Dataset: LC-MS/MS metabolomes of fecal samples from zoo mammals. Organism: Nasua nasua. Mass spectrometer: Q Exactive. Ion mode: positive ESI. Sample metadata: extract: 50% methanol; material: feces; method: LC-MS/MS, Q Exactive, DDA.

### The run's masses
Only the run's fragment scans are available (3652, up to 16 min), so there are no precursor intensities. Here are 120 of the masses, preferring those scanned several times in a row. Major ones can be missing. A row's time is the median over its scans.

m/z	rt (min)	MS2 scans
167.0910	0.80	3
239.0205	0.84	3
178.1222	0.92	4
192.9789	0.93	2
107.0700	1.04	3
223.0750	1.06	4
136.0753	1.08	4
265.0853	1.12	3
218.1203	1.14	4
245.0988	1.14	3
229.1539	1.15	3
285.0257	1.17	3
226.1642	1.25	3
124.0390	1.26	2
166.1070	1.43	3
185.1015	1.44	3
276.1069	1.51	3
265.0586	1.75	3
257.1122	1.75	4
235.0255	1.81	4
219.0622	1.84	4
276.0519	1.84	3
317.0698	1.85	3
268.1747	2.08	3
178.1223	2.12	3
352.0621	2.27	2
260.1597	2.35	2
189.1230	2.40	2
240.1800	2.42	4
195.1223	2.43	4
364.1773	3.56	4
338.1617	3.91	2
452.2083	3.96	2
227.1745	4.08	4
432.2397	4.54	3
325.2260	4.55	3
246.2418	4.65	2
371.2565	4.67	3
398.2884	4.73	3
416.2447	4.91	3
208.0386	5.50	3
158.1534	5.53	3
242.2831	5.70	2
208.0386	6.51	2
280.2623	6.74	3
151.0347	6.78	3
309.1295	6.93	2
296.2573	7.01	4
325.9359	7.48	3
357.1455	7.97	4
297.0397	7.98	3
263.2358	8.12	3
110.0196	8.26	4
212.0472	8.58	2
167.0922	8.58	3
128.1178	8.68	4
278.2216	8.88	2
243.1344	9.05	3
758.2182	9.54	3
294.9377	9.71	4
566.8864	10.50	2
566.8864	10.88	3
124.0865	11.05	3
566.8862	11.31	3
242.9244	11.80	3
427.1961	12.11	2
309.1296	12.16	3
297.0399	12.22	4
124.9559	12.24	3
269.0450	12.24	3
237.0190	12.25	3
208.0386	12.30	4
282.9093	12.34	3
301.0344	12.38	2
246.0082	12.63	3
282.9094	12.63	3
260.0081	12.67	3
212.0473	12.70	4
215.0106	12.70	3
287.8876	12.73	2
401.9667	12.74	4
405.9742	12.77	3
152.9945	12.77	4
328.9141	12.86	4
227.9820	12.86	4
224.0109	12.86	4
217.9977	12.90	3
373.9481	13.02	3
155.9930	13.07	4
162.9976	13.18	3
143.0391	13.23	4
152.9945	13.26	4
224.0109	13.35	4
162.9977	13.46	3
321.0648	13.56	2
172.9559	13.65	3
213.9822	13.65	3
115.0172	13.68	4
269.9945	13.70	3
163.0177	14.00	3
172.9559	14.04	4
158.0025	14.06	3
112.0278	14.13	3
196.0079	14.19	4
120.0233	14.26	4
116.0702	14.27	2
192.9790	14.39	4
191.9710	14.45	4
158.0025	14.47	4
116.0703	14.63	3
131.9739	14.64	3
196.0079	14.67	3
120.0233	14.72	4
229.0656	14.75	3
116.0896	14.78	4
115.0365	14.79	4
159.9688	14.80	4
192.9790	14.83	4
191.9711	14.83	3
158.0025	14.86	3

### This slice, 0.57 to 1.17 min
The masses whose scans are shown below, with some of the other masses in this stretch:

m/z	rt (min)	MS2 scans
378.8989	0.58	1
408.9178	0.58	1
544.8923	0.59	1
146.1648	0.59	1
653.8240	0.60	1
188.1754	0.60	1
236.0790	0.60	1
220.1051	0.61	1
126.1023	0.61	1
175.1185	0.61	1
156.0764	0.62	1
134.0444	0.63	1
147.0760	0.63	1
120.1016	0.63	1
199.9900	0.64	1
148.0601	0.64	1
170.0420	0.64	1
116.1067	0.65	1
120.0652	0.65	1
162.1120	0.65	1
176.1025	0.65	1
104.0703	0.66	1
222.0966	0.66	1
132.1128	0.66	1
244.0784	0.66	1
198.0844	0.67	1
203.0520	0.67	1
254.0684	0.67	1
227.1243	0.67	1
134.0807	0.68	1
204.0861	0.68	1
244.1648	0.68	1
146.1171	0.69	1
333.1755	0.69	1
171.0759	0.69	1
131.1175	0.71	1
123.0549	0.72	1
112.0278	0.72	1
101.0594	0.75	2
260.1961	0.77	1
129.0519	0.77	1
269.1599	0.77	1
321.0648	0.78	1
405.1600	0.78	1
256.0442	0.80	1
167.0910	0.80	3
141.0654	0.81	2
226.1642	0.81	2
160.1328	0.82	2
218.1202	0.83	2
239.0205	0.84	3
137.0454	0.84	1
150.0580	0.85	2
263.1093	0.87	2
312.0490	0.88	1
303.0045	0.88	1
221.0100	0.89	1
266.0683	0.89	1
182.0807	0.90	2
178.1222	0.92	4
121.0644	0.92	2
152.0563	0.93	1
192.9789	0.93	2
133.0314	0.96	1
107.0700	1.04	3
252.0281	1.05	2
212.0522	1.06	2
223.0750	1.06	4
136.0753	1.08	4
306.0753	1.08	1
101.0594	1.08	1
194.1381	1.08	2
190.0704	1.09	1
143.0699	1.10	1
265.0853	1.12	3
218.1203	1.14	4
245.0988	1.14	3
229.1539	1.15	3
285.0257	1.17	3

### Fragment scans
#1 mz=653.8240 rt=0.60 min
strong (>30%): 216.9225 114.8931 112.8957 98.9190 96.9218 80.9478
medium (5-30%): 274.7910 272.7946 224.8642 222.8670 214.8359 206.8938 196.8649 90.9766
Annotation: Likely inorganic or metal-containing ion. (p = 0.65)

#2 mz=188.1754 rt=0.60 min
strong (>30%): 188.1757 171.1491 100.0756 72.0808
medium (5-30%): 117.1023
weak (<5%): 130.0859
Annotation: C9H21N3O, seen as [M+H]+. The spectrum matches N1-Acetylspermidine, CC(=O)NCCCNCCCCN (MSI level 2).
Peak assignments:
m/z 188.1757 C9H22N3O+ (precursor)
m/z 171.1491 C9H19N2O+ (NH3 lost)
m/z 117.1023 C5H13N2O+ (piece *NCCCNC(C)=O)
m/z 100.0756 C5H10NO+ (piece *CCCNC(C)=O)
m/z 72.0808 C4H10N+ (piece *CCCCN)

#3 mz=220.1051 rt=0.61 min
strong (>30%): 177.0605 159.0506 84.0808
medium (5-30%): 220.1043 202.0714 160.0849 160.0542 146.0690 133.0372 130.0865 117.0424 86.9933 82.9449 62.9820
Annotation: Neutral losses: C2H4O2 to 160.0849. Small ions: 130.0865 C6H12NO2+, 84.0808 C5H10N+. Possible markers: 84.0808 (lysine or pipecolate immonium).

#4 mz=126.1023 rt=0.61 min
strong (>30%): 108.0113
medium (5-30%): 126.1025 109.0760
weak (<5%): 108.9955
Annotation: Tentative composition C6H12N3+. A better scan would help confirm this.

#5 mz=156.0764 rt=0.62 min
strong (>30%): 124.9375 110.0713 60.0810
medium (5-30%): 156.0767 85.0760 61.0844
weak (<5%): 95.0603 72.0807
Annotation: [M+H]+ of C6H9N3O2; best candidate, uncertain: histidine, NC(Cc1c[nH]cn1)C(=O)O. (p = 0.68).
Chance of each structure for C6H9N3O2 [M+H]+:
68% histidine, NC(Cc1c[nH]cn1)C(=O)O
4% NC(Cc1cn2n1C2)C(=O)O
28% not listed
Peak assignments:
m/z 156.0767 C6H10N3O2+ (precursor)
m/z 110.0713 C5H8N3+ (CH2O2 lost)
m/z 95.0603 C5H7N2+ (CH3NO2 lost)
m/z 85.0760 C4H9N2+ (C2HNO2 lost)
m/z 60.0810 C3H10N+ (C3N2O2 lost)

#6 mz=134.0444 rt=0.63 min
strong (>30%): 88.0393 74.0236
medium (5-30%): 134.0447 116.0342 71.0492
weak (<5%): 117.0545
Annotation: C4H7NO4, seen as [M+H]+; assigned to Aspartic acid, NC(CC(=O)O)C(=O)O. (p = 0.95). Class: Carboxylic acids and derivatives.
Chance of each structure for C4H7NO4 [M+H]+:
95% Aspartic acid, NC(CC(=O)O)C(=O)O
5% not listed
Peak assignments:
m/z 134.0447 C4H8NO4+ (precursor)
m/z 116.0342 C4H6NO3+ (H2O lost)
m/z 88.0393 C3H6NO2+ (CH2O2 lost)
m/z 74.0236 C2H4NO2+ (C2H4O2 lost)

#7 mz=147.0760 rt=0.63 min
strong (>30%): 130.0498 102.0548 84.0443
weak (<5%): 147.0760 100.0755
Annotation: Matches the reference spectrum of Glutamine. Formula C5H10N2O3, ion [M+H]+, structure N=C(O)CCC(N)C(=O)O.
Peak assignments:
m/z 147.0760 C5H11N2O3+ (precursor)
m/z 130.0498 C5H8NO3+ (NH3 lost)
m/z 102.0548 C4H8NO2+ (CH3NO lost)
m/z 84.0443 C4H6NO+ (CH5NO2 lost)

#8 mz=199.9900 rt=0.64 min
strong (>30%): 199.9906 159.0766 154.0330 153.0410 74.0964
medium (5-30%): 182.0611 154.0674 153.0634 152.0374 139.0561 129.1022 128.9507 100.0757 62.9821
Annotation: Not annotated.

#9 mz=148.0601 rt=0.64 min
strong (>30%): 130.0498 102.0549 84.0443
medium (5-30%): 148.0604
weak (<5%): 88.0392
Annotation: [M+H]+ of glutamic acid (C5H9NO4); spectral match. OC(=O)CCC(N)C(=O)O. Belongs to Organic acids and derivatives > Carboxylic acids and derivatives.
Peak assignments:
m/z 148.0604 C5H10NO4+ (precursor)
m/z 130.0498 C5H8NO3+ (H2O lost)
m/z 102.0549 C4H8NO2+ (CH2O2 lost)
m/z 84.0443 C4H6NO+ (CH2O2 + H2O lost)

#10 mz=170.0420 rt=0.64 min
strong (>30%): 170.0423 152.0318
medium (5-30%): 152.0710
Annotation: Appears at about the same time as scan 9, and together they fit one molecule, C5H9NO4, as [M+H]+ there and [M+Na]+ here. Likely glutamic acid, NC(CCC(=O)O)C(=O)O (C5H9NO4, [M+Na]+). (p = 0.89). Class: Carboxylic acids and derivatives.
Chance of each structure for C5H9NO4 [M+Na]+:
89% glutamic acid, NC(CCC(=O)O)C(=O)O
11% not listed
Peak assignments:
m/z 170.0423 C5H9NNaO4+ (precursor)
m/z 152.0318 C5H7NNaO3+ (H2O lost)

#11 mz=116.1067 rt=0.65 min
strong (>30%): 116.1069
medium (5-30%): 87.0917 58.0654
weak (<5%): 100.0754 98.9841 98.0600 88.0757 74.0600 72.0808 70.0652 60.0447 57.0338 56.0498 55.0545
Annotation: Ion formula C6H14NO+; adduct and structure open. (p = 0.99).
Peak assignments:
m/z 116.1069 C6H14NO+ (precursor)
m/z 100.0754 C5H10NO+ (CH4 lost)
m/z 88.0757 C4H10NO+ (C2H4 lost)
m/z 74.0600 C3H8NO+ (C3H6 lost)
m/z 72.0808 C4H10N+ (C2H4O lost)
m/z 70.0652 C4H8N+ (C2H6O lost)
m/z 60.0447 C2H6NO+ (C4H8 lost)
m/z 58.0654 C3H8N+ (C3H6O lost)
m/z 57.0338 C3H5O+ (C3H9N lost)
m/z 56.0498 C3H6N+ (C3H8O lost)
m/z 55.0545 C4H7+ (C2H7NO lost)

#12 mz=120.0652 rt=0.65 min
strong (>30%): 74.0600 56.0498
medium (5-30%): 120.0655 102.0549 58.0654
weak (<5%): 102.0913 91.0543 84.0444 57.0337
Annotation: C4H10NO3+; most likely C4H9NO3 as [M+H]+. No structure assigned. (p = 1.00).
Chance of each structure for C4H9NO3 [M+H]+:
16% threonine, CC(O)C(N)C(=O)O
84% not listed
Peak assignments:
m/z 120.0655 C4H10NO3+ (precursor)
m/z 102.0549 C4H8NO2+ (H2O lost)
m/z 74.0600 C3H8NO+ (CH2O2 lost)
m/z 58.0654 C3H8N+ (CH2O3 lost)
m/z 56.0498 C3H6N+ (CH2O2 + H2O lost)

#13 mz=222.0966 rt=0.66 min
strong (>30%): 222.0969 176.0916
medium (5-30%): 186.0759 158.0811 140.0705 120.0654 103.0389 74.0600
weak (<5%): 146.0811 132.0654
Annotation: [M+H]+ of C8H15NO6; best candidate, uncertain: avenic acid B, O=C(O)C(O)CCNC(CCO)C(=O)O. (p = 0.54).
Chance of each structure for C8H15NO6 [M+H]+:
54% avenic acid B, O=C(O)C(O)CCNC(CCO)C(=O)O
46% not listed
Peak assignments:
m/z 222.0969 C8H16NO6+ (precursor)
m/z 186.0759 C8H12NO4+ (2 H2O lost)
m/z 176.0916 C7H14NO4+ (CH2O2 lost)
m/z 158.0811 C7H12NO3+ (CH2O2 + H2O lost)
m/z 146.0811 C6H12NO3+ (C2H4O3 lost)
m/z 140.0705 C7H10NO2+
m/z 132.0654 C5H10NO3+ (C3H6O3 lost)
m/z 120.0654 C4H10NO3+ (C4H6O3 lost)
m/z 103.0389 C4H7O3+ (C4H9NO3 lost)
m/z 74.0600 C3H8NO+ (C5H8O5 lost)

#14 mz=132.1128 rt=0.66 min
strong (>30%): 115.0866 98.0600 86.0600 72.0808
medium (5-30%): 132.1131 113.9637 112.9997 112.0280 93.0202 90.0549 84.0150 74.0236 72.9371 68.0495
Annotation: [M+H]+ of C5H13N3O; best candidate, uncertain: N-carbamoylputrescine, NCCCCNC(N)=O. (p = 0.50).
Chance of each structure for C5H13N3O [M+H]+:
50% N-carbamoylputrescine, NCCCCNC(N)=O
50% not listed
Peak assignments:
m/z 132.1131 C5H14N3O+ (precursor)
m/z 115.0866 C5H11N2O+ (NH3 lost)
m/z 86.0600 C4H8NO+ (CH6N2 lost)
m/z 72.0808 C4H10N+ (CH4N2O lost)
m/z 68.0495 C4H6N+

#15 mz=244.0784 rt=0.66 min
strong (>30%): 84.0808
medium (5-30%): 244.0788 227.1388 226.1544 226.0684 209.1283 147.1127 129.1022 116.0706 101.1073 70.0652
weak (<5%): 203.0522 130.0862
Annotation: Appears at about the same time as scan 13, and the two masses fit one molecule, C8H15NO6, as [M+H]+ there and [M+Na]+ here. So this ion is probably C8H15NNaO6+.
Chance of each structure for C8H15NO6 [M+Na]+:
17% N-Acetyl-D-Mannosamine, CC(=O)NC(C=O)C(O)C(O)C(O)CO
9% N-acetylglucosamine, CC(=O)NC1C(O)OC(CO)C(O)C1O
74% not listed
Peak assignments:
m/z 244.0788 C8H15NNaO6+ (precursor)
m/z 226.0684 C8H13NNaO5+ (H2O lost)
m/z 116.0706 C5H10NO2+ (C3H5NaO4 lost)
m/z 84.0808 C5H10N+ (C3H5NaO6 lost)
m/z 70.0652 C4H8N+ (C4H7NaO6 lost)

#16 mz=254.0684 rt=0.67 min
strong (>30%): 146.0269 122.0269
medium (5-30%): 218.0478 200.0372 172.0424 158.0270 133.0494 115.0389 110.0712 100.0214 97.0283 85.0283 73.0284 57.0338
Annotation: C8H16NO6S+; most likely C8H15NO6S as [M+H]+. No structure assigned. (p = 0.97).
Chance of each structure for C8H15NO6S [M+H]+:
21% Ribose-cysteine, O=C(O)C1CSC(C(O)C(O)C(O)CO)N1
14% O=C(O)C(CS)NC1OCC(O)C(O)C1O
13% O=C(O)C(CS)NC1OC(CO)C(O)C1O
52% not listed
Peak assignments:
m/z 218.0478 C8H12NO4S+ (2 H2O lost)
m/z 200.0372 C8H10NO3S+ (3 H2O lost)
m/z 172.0424 C7H10NO2S+
m/z 158.0270 C6H8NO2S+
m/z 146.0269 C5H8NO2S+ (C3H8O4 lost)
m/z 133.0494 C5H9O4+ (C3H7NO2S lost)
m/z 122.0269 C3H8NO2S+ (C5H8O4 lost)
m/z 115.0389 C5H7O3+ (C3H9NO3S lost)
m/z 100.0214 C4H6NS+ (C4H10O6 lost)
m/z 97.0283 C5H5O2+
m/z 85.0283 C4H5O2+ (C4H11NO4S lost)
m/z 73.0284 C3H5O2+ (C5H11NO4S lost)
m/z 57.0338 C3H5O+ (C5H11NO5S lost)

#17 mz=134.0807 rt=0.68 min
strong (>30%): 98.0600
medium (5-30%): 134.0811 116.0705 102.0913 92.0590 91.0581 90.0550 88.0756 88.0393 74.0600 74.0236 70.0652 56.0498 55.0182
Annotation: Ion formula C5H12NO3+; adduct and structure open. (p = 1.00).
Peak assignments:
m/z 134.0811 C5H12NO3+ (precursor)
m/z 116.0705 C5H10NO2+ (H2O lost)
m/z 98.0600 C5H8NO+ (2 H2O lost)
m/z 90.0550 C3H8NO2+ (C2H4O lost)
m/z 88.0756 C4H10NO+ (CH2O2 lost)
m/z 88.0393 C3H6NO2+ (C2H6O lost)
m/z 74.0600 C3H8NO+ (C2H4O2 lost)
m/z 74.0236 C2H4NO2+ (C3H8O lost)
m/z 70.0652 C4H8N+ (CH2O2 + H2O lost)
m/z 56.0498 C3H6N+ (C2H6O3 lost)
m/z 55.0182 C3H3O+

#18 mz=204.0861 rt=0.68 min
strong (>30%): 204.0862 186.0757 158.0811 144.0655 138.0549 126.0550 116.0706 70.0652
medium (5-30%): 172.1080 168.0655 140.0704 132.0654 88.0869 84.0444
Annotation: Ion formula C8H14NO5+; adduct and structure open. (p = 1.00).
Peak assignments:
m/z 204.0862 C8H14NO5+ (precursor)
m/z 186.0757 C8H12NO4+ (H2O lost)
m/z 168.0655 C8H10NO3+ (2 H2O lost)
m/z 158.0811 C7H12NO3+ (CH2O2 lost)
m/z 144.0655 C6H10NO3+ (C2H4O2 lost)
m/z 140.0704 C7H10NO2+ (CH2O2 + H2O lost)
m/z 138.0549 C7H8NO2+
m/z 132.0654 C5H10NO3+ (C3H4O2 lost)
m/z 126.0550 C6H8NO2+ (C2H6O3 lost)
m/z 116.0706 C5H10NO2+ (C3H4O3 lost)
m/z 84.0444 C4H6NO+ (C4H8O4 lost)
m/z 70.0652 C4H8N+ (C4H6O5 lost)

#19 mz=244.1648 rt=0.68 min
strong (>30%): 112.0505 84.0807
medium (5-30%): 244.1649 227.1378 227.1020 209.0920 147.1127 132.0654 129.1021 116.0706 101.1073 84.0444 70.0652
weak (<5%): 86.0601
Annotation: Tentatively Lysylproline, NCCCCC(N)C(=O)N1CCCC1C(=O)O or a related isomer (C11H21N3O3, [M+H]+). (p = 0.59). Class: Carboxylic acids and derivatives.
Chance of each structure for C11H21N3O3 [M+H]+:
23% Lysylproline, NCCCCC(N)C(=O)N1CCCC1C(=O)O
77% not listed
Peak assignments:
m/z 244.1649 C11H22N3O3+ (precursor)
m/z 147.1127 C6H15N2O2+ (C5H7NO lost)
m/z 132.0654 C5H10NO3+ (C6H12N2 lost)
m/z 129.1021 C6H13N2O+ (C5H9NO2 lost)
m/z 116.0706 C5H10NO2+ (C6H12N2O lost)
m/z 112.0505 C4H6N3O+ (C7H16O2 lost)
m/z 101.1073 C5H13N2+ (C6H9NO3 lost)
m/z 86.0601 C4H8NO+ (C7H14N2O2 lost)
m/z 84.0807 C5H10N+ (C6H12N2O3 lost)
m/z 84.0444 C4H6NO+ (C7H16N2O2 lost)
m/z 70.0652 C4H8N+ (C7H14N2O3 lost)

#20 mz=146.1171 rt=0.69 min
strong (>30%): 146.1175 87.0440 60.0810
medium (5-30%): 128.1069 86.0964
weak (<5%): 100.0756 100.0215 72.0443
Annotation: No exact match. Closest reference: Carnitine, C[N+](C)(C)CC(O)CC(=O)O ([M]+ 162.1125), shifted by -15.9949 (-O). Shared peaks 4, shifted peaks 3. Ion formula C7H16NO2+. The scaffold is a hypothesis.
Peak assignments:
m/z 146.1175 C7H16NO2+ (precursor)
m/z 87.0440 C4H7O2+ (C3H9N lost)
m/z 86.0964 C5H12N+ (C2H4O2 lost)
m/z 72.0443 C3H6NO+ (C4H10O lost)
m/z 60.0810 C3H10N+ (C4H6O2 lost)

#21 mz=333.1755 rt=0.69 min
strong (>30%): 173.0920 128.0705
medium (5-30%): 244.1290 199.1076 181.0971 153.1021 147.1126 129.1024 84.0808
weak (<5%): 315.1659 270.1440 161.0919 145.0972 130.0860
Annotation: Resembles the [M+H]+ spectrum of Aladapcin (CC(NC(=O)C(C)NC(=O)C(N)CCCC(N)C(N)=O)C(=O)O, m/z 332.1928); the precursor differs by +O -HN. (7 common, 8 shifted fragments) Likely C13H24N4O6, observed as [M+H]+. Treat the relationship as a lead only.
Peak assignments:
m/z 315.1659 C13H23N4O5+ (H2O lost)
m/z 270.1440 C12H20N3O4+ (CH5NO2 lost)
m/z 244.1290 C10H18N3O4+ (C3H7NO2 lost)
m/z 199.1076 C9H15N2O3+ (C4H10N2O3 lost)
m/z 181.0971 C9H13N2O2+ (C4H12N2O4 lost)
m/z 173.0920 C7H13N2O3+ (C6H12N2O3 lost)
m/z 161.0919 C6H13N2O3+ (C7H12N2O3 lost)
m/z 153.1021 C8H13N2O+ (C5H12N2O5 lost)
m/z 128.0705 C6H10NO2+
m/z 84.0808 C5H10N+

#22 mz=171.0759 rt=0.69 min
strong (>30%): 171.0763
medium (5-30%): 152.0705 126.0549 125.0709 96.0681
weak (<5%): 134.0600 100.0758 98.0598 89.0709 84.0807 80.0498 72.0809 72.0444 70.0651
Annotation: C7H11N2O3+; most likely C7H10N2O3 as [M+H]+. No structure assigned. (p = 0.89). Class: Azoles.
Chance of each structure for C7H10N2O3 [M+H]+:
55% 1-methyl-5-imidazolelactic acid, Cn1cncc1CC(O)C(=O)O
7% 2-hydroxy-3-(1-methylimidazol-4-yl)propanoic acid, Cn1cnc(CC(O)C(=O)O)c1
38% not listed
Peak assignments:
m/z 171.0763 C7H11N2O3+ (precursor)
m/z 126.0549 C6H8NO2+ (CH3NO lost)
m/z 125.0709 C6H9N2O+ (CH2O2 lost)
m/z 100.0758 C5H10NO+ (C2HNO2 lost)
m/z 98.0598 C5H8NO+ (C2H3NO2 lost)
m/z 89.0709 C3H9N2O+ (C4H2O2 lost)
m/z 84.0807 C5H10N+ (C2HNO3 lost)
m/z 80.0498 C5H6N+ (C2H5NO3 lost)
m/z 72.0444 C3H6NO+ (C4H5NO2 lost)
m/z 70.0651 C4H8N+ (C3H3NO3 lost)

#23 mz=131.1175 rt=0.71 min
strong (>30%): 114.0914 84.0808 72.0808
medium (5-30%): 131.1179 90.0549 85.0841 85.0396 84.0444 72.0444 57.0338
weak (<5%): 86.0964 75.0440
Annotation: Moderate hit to N-acetylputrescine, CC(=O)NCCCCN; C6H14N2O as [M+H]+. The formula is firmer than the structure. (Carboximidic acids and derivatives).
Peak assignments:
m/z 131.1179 C6H15N2O+ (precursor)
m/z 114.0914 C6H12NO+ (NH3 lost)
m/z 86.0964 C5H12N+ (CH3NO lost)
m/z 84.0808 C5H10N+ (CH5NO lost)
m/z 72.0808 C4H10N+ (C2H5NO lost)
m/z 72.0444 C3H6NO+ (C3H9N lost)

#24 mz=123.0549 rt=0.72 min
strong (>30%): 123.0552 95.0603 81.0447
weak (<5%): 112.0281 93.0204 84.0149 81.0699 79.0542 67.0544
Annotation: Likely imidazole propionate, O=C(O)CCc1c[nH]cn1 (C6H8N2O2, [M+H-H2O]+). (p = 0.79).
Chance of each structure for C6H8N2O2 [M+H-H2O]+:
79% imidazole propionate, O=C(O)CCc1c[nH]cn1
21% not listed
Peak assignments:
m/z 123.0552 C6H7N2O+ (precursor)
m/z 95.0603 C5H7N2+ (CO lost)
m/z 81.0447 C4H5N2+ (C2H2O lost)
m/z 67.0544 C5H7+ (CN2O lost)

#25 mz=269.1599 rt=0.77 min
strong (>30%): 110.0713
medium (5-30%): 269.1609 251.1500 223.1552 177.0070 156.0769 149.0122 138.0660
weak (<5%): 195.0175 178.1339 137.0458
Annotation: Formula C12H20N4O3, ion [M+H]+. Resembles Histidinyl-Isoleucine (CCC(C)C(NC(=O)C(N)Cc1cnc[nH]1)C(=O)O) but not peak for peak; possibly an isomer. Could also be Histidinyl-Leucine (CC(C)CC(NC(=O)C(N)Cc1c[nH]cn1)C(=O)O).
Peak assignments:
m/z 269.1609 C12H21N4O3+ (precursor)
m/z 251.1500 C12H19N4O2+ (H2O lost)
m/z 223.1552 C11H19N4O+ (CH2O2 lost)
m/z 178.1339 C10H16N3+ (C2H5NO3 lost)
m/z 156.0769 C6H10N3O2+ (C6H11NO lost)
m/z 138.0660 C6H8N3O+ (C6H13NO2 lost)
m/z 137.0458 C5H5N4O+ (C7H16O2 lost)
m/z 110.0713 C5H8N3+ (C7H13NO3 lost)

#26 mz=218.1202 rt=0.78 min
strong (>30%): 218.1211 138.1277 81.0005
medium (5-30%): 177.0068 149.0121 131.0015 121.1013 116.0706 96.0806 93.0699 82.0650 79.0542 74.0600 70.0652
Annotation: C10H20NO2S+; most likely C10H19NO2S as [M+H]+. No structure assigned. (p = 0.92). Class: Sulfonyls.
Chance of each structure for C10H19NO2S [M+H]+:
46% 9-methylsulfonylnonanenitrile, CS(=O)(=O)CCCCCCCCC#N
54% not listed
Peak assignments:
m/z 218.1211 C10H20NO2S+ (precursor)
m/z 138.1277 C9H16N+ (CH4O2S lost)
m/z 121.1013 C9H13+
m/z 116.0706 C5H10NO2+ (C5H10S lost)
m/z 96.0806 C6H10N+ (C4H10O2S lost)
m/z 93.0699 C7H9+
m/z 82.0650 C5H8N+ (C5H12O2S lost)
m/z 81.0005 CH5O2S+ (C9H15N lost)
m/z 79.0542 C6H7+
m/z 74.0600 C3H8NO+ (C7H12OS lost)
m/z 70.0652 C4H8N+ (C6H12O2S lost)

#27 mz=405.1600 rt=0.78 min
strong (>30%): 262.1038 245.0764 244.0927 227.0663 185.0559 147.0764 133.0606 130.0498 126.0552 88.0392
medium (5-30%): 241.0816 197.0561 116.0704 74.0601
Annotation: C15H25N4O9+; most likely C15H24N4O9 as [M+H]+. No structure assigned. (p = 1.00). Class: Polypeptides.
Chance of each structure for C15H24N4O9 [M+H]+:
17% CC(=O)NC(C(=O)NC(CC(=O)O)C(=O)NC(CCC(N)=O)C(=O)O)C(C)O (in silico)
83% not listed
Peak assignments:
m/z 262.1038 C9H16N3O6+ (C6H9NO3 lost)
m/z 245.0764 C9H13N2O6+ (C6H12N2O3 lost)
m/z 244.0927 C9H14N3O5+ (C6H11NO4 lost)
m/z 241.0816 C10H13N2O5+ (C5H12N2O4 lost)
m/z 227.0663 C9H11N2O5+ (C6H14N2O4 lost)
m/z 197.0561 C8H9N2O4+
m/z 185.0559 C7H9N2O4+
m/z 147.0764 C5H11N2O3+
m/z 133.0606 C4H9N2O3+
m/z 130.0498 C5H8NO3+
m/z 126.0552 C6H8NO2+
m/z 116.0704 C5H10NO2+
m/z 88.0392 C3H6NO2+
m/z 74.0601 C3H8NO+

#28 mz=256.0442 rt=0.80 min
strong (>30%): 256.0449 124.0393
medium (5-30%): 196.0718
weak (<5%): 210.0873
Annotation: Ion formula C10H10NO7+; adduct and structure open. A better scan would help confirm this. (p = 0.92).
Chance of each structure for C10H9NO7 [M+H]+:
7% O=C(OC(C(=O)O)C(O)C(=O)O)c1cccnc1 (in silico)
4% 2,5,6-trihydroxy-2-pyridin-3-yl-1,3-dioxepane-4,7-dione, O=C1OC(O)(c2cccnc2)OC(=O)C(O)C1O
4% O=C(OC(C(=O)O)C(O)C(=O)O)c1ccncc1 (in silico)
85% not listed
Peak assignments:
m/z 256.0449 C10H10NO7+ (precursor)
m/z 124.0393 C6H6NO2+ (C4H4O5 lost)

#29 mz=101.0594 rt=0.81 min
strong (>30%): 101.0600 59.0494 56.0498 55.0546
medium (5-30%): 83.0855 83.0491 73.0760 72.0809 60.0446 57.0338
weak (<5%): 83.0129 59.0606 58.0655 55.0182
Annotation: C5H9O2+; most likely C5H8O2 as [M+H]+. No structure assigned. (p = 0.96).
Chance of each structure for C5H8O2 [M+H]+:
48% 5-valerolactone, O=C1CCCCO1
5% 4-pentenoic acid, C=CCCC(=O)O
5% Gamma-Valerolactone, CC1CCC(=O)O1
3% Glutaraldehyde, O=CCCCC=O
39% not listed
Peak assignments:
m/z 101.0600 C5H9O2+ (precursor)
m/z 83.0491 C5H7O+ (H2O lost)
m/z 59.0494 C3H7O+ (C2H2O lost)
m/z 57.0338 C3H5O+ (C2H4O lost)
m/z 55.0546 C4H7+ (CH2O2 lost)

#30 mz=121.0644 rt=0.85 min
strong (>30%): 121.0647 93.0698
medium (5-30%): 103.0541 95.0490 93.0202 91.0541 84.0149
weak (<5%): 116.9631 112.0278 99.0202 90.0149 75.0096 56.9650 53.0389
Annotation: Ion formula C8H9O+; adduct and structure open. (p = 1.00).
Peak assignments:
m/z 121.0647 C8H9O+ (precursor)
m/z 103.0541 C8H7+ (H2O lost)
m/z 95.0490 C6H7O+ (C2H2 lost)
m/z 93.0698 C7H9+ (CO lost)
m/z 91.0541 C7H7+ (CH2O lost)
m/z 53.0389 C4H5+ (C4H4O lost)

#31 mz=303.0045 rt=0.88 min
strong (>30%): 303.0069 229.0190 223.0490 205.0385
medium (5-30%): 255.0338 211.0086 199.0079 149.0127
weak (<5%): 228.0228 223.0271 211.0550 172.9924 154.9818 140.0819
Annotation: Neutral losses: SO3 to 223.0490.

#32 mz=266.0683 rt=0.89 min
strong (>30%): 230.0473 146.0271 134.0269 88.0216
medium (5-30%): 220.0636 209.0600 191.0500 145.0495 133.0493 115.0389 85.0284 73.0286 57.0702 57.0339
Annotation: C9H16NO6S+; most likely C9H15NO6S as [M+H]+. No structure assigned. (p = 0.94). Class: Carboxylic acids and derivatives.
Chance of each structure for C9H15NO6S [M+H]+:
7% O=C(O)C1CSCN1C1OC(CO)C(O)C1O (in silico)
5% O=C(O)C1CSC(C2OC(CO)C(O)C2O)N1
3% O=C(O)C1CSC(C2OCC(O)C(O)C2O)N1
85% not listed
Peak assignments:
m/z 230.0473 C9H12NO4S+ (2 H2O lost)
m/z 220.0636 C8H14NO4S+ (CH2O2 lost)
m/z 146.0271 C5H8NO2S+ (C4H8O4 lost)
m/z 145.0495 C6H9O4+ (C3H7NO2S lost)
m/z 134.0269 C4H8NO2S+ (C5H8O4 lost)
m/z 133.0493 C5H9O4+ (C4H7NO2S lost)
m/z 115.0389 C5H7O3+ (C4H9NO3S lost)
m/z 88.0216 C3H6NS+ (C6H10O6 lost)
m/z 85.0284 C4H5O2+ (C5H11NO4S lost)
m/z 73.0286 C3H5O2+ (C6H11NO4S lost)
m/z 57.0702 C4H9+
m/z 57.0339 C3H5O+

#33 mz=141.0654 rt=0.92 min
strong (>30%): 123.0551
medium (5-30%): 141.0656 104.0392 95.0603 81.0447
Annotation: [M+H]+ of C6H8N2O2; best candidate, uncertain: imidazole propionate, O=C(O)CCc1c[nH]cn1. (p = 0.53).
Chance of each structure for C6H8N2O2 [M+H]+:
53% imidazole propionate, O=C(O)CCc1c[nH]cn1
5% 2-(1,2-dihydropyrazin-2-yl)acetic acid, O=C(O)CC1C=NC=CN1
42% not listed
Peak assignments:
m/z 141.0656 C6H9N2O2+ (precursor)
m/z 123.0551 C6H7N2O+ (H2O lost)
m/z 95.0603 C5H7N2+ (CH2O2 lost)
m/z 81.0447 C4H5N2+ (C2H4O2 lost)

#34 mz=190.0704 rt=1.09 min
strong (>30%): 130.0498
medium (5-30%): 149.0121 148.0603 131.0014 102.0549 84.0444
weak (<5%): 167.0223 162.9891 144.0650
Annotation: [M+H]+ of N-acetyl-dl-glutamic acid (C7H11NO5); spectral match. CC(=O)NC(CCC(=O)O)C(=O)O Regioisomers cannot be ruled out by MS2. (Organic acids and derivatives / Carboxylic acids and derivatives).
Peak assignments:
m/z 148.0603 C5H10NO4+ (C2H2O lost)
m/z 144.0650 C6H10NO3+ (CH2O2 lost)
m/z 130.0498 C5H8NO3+ (piece *CC(NC(C)=O)C(=O)O)
m/z 102.0549 C4H8NO2+ (C3H4O3 lost)
m/z 84.0444 C4H6NO+ (C3H6O4 lost)

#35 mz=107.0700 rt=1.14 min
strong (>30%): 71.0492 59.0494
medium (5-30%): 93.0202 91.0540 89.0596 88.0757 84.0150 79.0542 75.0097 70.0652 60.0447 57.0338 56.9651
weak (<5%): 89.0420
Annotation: C4H11O3+; most likely C4H10O3 as [M+H]+. No structure assigned. (p = 1.00).
Chance of each structure for C4H10O3 [M+H]+:
44% 1-Deoxy-threitol, CC(O)C(O)CO
7% 1,2,4-Butanetriol, OCCC(O)CO
3% 2-(hydroxymethyl)propane-1,3-diol, OCC(CO)CO
46% not listed
Peak assignments:
m/z 89.0596 C4H9O2+ (H2O lost)
m/z 71.0492 C4H7O+ (2 H2O lost)
m/z 59.0494 C3H7O+ (CH4O2 lost)
m/z 57.0338 C3H5O+

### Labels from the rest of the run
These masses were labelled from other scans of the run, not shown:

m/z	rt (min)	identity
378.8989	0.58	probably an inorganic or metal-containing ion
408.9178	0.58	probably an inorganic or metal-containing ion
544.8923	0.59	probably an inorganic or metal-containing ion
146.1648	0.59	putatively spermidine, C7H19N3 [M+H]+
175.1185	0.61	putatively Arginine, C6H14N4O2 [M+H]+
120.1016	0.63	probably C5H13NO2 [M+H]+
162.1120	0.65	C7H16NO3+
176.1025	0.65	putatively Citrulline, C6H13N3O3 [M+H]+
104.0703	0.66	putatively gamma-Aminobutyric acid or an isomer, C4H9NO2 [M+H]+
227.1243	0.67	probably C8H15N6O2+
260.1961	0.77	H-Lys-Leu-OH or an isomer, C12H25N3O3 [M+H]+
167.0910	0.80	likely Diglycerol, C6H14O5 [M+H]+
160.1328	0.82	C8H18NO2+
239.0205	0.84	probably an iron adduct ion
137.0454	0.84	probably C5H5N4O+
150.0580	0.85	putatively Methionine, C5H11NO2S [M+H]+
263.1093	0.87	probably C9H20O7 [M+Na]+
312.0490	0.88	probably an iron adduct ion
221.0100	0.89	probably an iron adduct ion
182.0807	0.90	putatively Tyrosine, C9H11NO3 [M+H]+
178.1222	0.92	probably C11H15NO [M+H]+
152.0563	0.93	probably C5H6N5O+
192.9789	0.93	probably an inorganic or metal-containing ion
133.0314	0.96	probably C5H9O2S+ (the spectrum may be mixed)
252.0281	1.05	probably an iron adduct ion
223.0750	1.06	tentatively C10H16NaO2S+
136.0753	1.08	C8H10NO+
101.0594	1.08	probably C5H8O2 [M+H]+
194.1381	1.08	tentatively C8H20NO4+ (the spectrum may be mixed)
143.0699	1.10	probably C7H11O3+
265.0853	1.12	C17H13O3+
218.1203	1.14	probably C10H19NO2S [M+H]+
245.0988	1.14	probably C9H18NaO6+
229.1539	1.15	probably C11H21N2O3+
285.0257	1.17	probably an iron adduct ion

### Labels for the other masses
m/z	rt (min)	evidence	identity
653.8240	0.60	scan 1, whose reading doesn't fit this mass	unassigned
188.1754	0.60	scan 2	putatively N1-Acetylspermidine, C9H21N3O [M+H]+
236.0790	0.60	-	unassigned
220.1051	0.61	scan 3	unassigned
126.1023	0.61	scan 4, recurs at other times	tentatively C6H12N3+ (perhaps background, or a peak's tail)
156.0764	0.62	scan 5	tentatively histidine, C6H9N3O2 [M+H]+
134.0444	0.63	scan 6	Aspartic acid, C4H7NO4 [M+H]+
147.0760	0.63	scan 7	putatively Glutamine, C5H10N2O3 [M+H]+
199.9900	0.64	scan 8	unassigned
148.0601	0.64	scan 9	putatively glutamic acid, C5H9NO4 [M+H]+
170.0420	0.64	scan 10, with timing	probably [M+Na]+ of the molecule that gives 148.0601 (putatively glutamic acid)
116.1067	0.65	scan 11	C6H14NO+
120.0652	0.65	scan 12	probably C4H9NO3 [M+H]+
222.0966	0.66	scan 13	tentatively avenic acid B, C8H15NO6 [M+H]+
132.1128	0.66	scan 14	tentatively N-carbamoylputrescine, C5H13N3O [M+H]+
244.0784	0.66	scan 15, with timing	probably [M+Na]+ of the molecule that gives 222.0966 (tentatively avenic acid B)
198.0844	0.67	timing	probably [M+Na]+ of the molecule that gives 176.1025 (putatively Citrulline)
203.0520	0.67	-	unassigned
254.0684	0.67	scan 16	probably C8H15NO6S [M+H]+
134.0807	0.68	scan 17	C5H12NO3+
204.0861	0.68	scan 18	C8H14NO5+
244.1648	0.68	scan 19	tentatively Lysylproline or an isomer, C11H21N3O3 [M+H]+
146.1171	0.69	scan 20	C7H16NO2+
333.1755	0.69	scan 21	probably C13H24N4O6 [M+H]+
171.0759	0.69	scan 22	probably C7H10N2O3 [M+H]+
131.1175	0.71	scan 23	tentatively N-acetylputrescine or an isomer, C6H14N2O [M+H]+
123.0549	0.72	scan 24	likely imidazole propionate, C6H8N2O2 [M+H-H2O]+
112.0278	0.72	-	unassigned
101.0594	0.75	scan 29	probably C5H8O2 [M+H]+
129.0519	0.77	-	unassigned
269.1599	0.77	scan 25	tentatively Histidinyl-Isoleucine or an isomer, C12H20N4O3 [M+H]+
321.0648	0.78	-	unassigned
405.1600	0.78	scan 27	probably C15H24N4O9 [M+H]+
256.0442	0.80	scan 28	probably C10H10NO7+
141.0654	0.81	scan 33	tentatively imidazole propionate, C6H8N2O2 [M+H]+
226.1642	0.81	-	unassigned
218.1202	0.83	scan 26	probably C10H19NO2S [M+H]+
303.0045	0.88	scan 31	unassigned
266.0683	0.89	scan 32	probably C9H15NO6S [M+H]+
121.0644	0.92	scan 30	C8H9O+
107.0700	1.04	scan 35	probably C4H10O3 [M+H]+
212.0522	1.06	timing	probably [M+Na]+ of the molecule that gives 190.0704 (putatively N-acetyl-dl-glutamic acid)
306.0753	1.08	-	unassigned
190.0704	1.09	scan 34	putatively N-acetyl-dl-glutamic acid, C7H11NO5 [M+H]+

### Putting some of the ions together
- At 0.64 min, 2 masses probably come from one molecule, putatively glutamic acid (C5H9NO4): 148.0601 [M+H]+ and 170.0420 [M+Na]+.
- At 0.65 min, 2 masses probably come from one molecule, putatively Citrulline (C6H13N3O3): 176.1025 [M+H]+ and 198.0844 [M+Na]+.
- At 0.66 min, 2 masses probably come from one molecule, tentatively avenic acid B (C8H15NO6): 222.0966 [M+H]+ and 244.0784 [M+Na]+.
- At 1.09 min, 2 masses probably come from one molecule, putatively N-acetyl-dl-glutamic acid (C7H11NO5): 190.0704 [M+H]+ and 212.0522 [M+Na]+.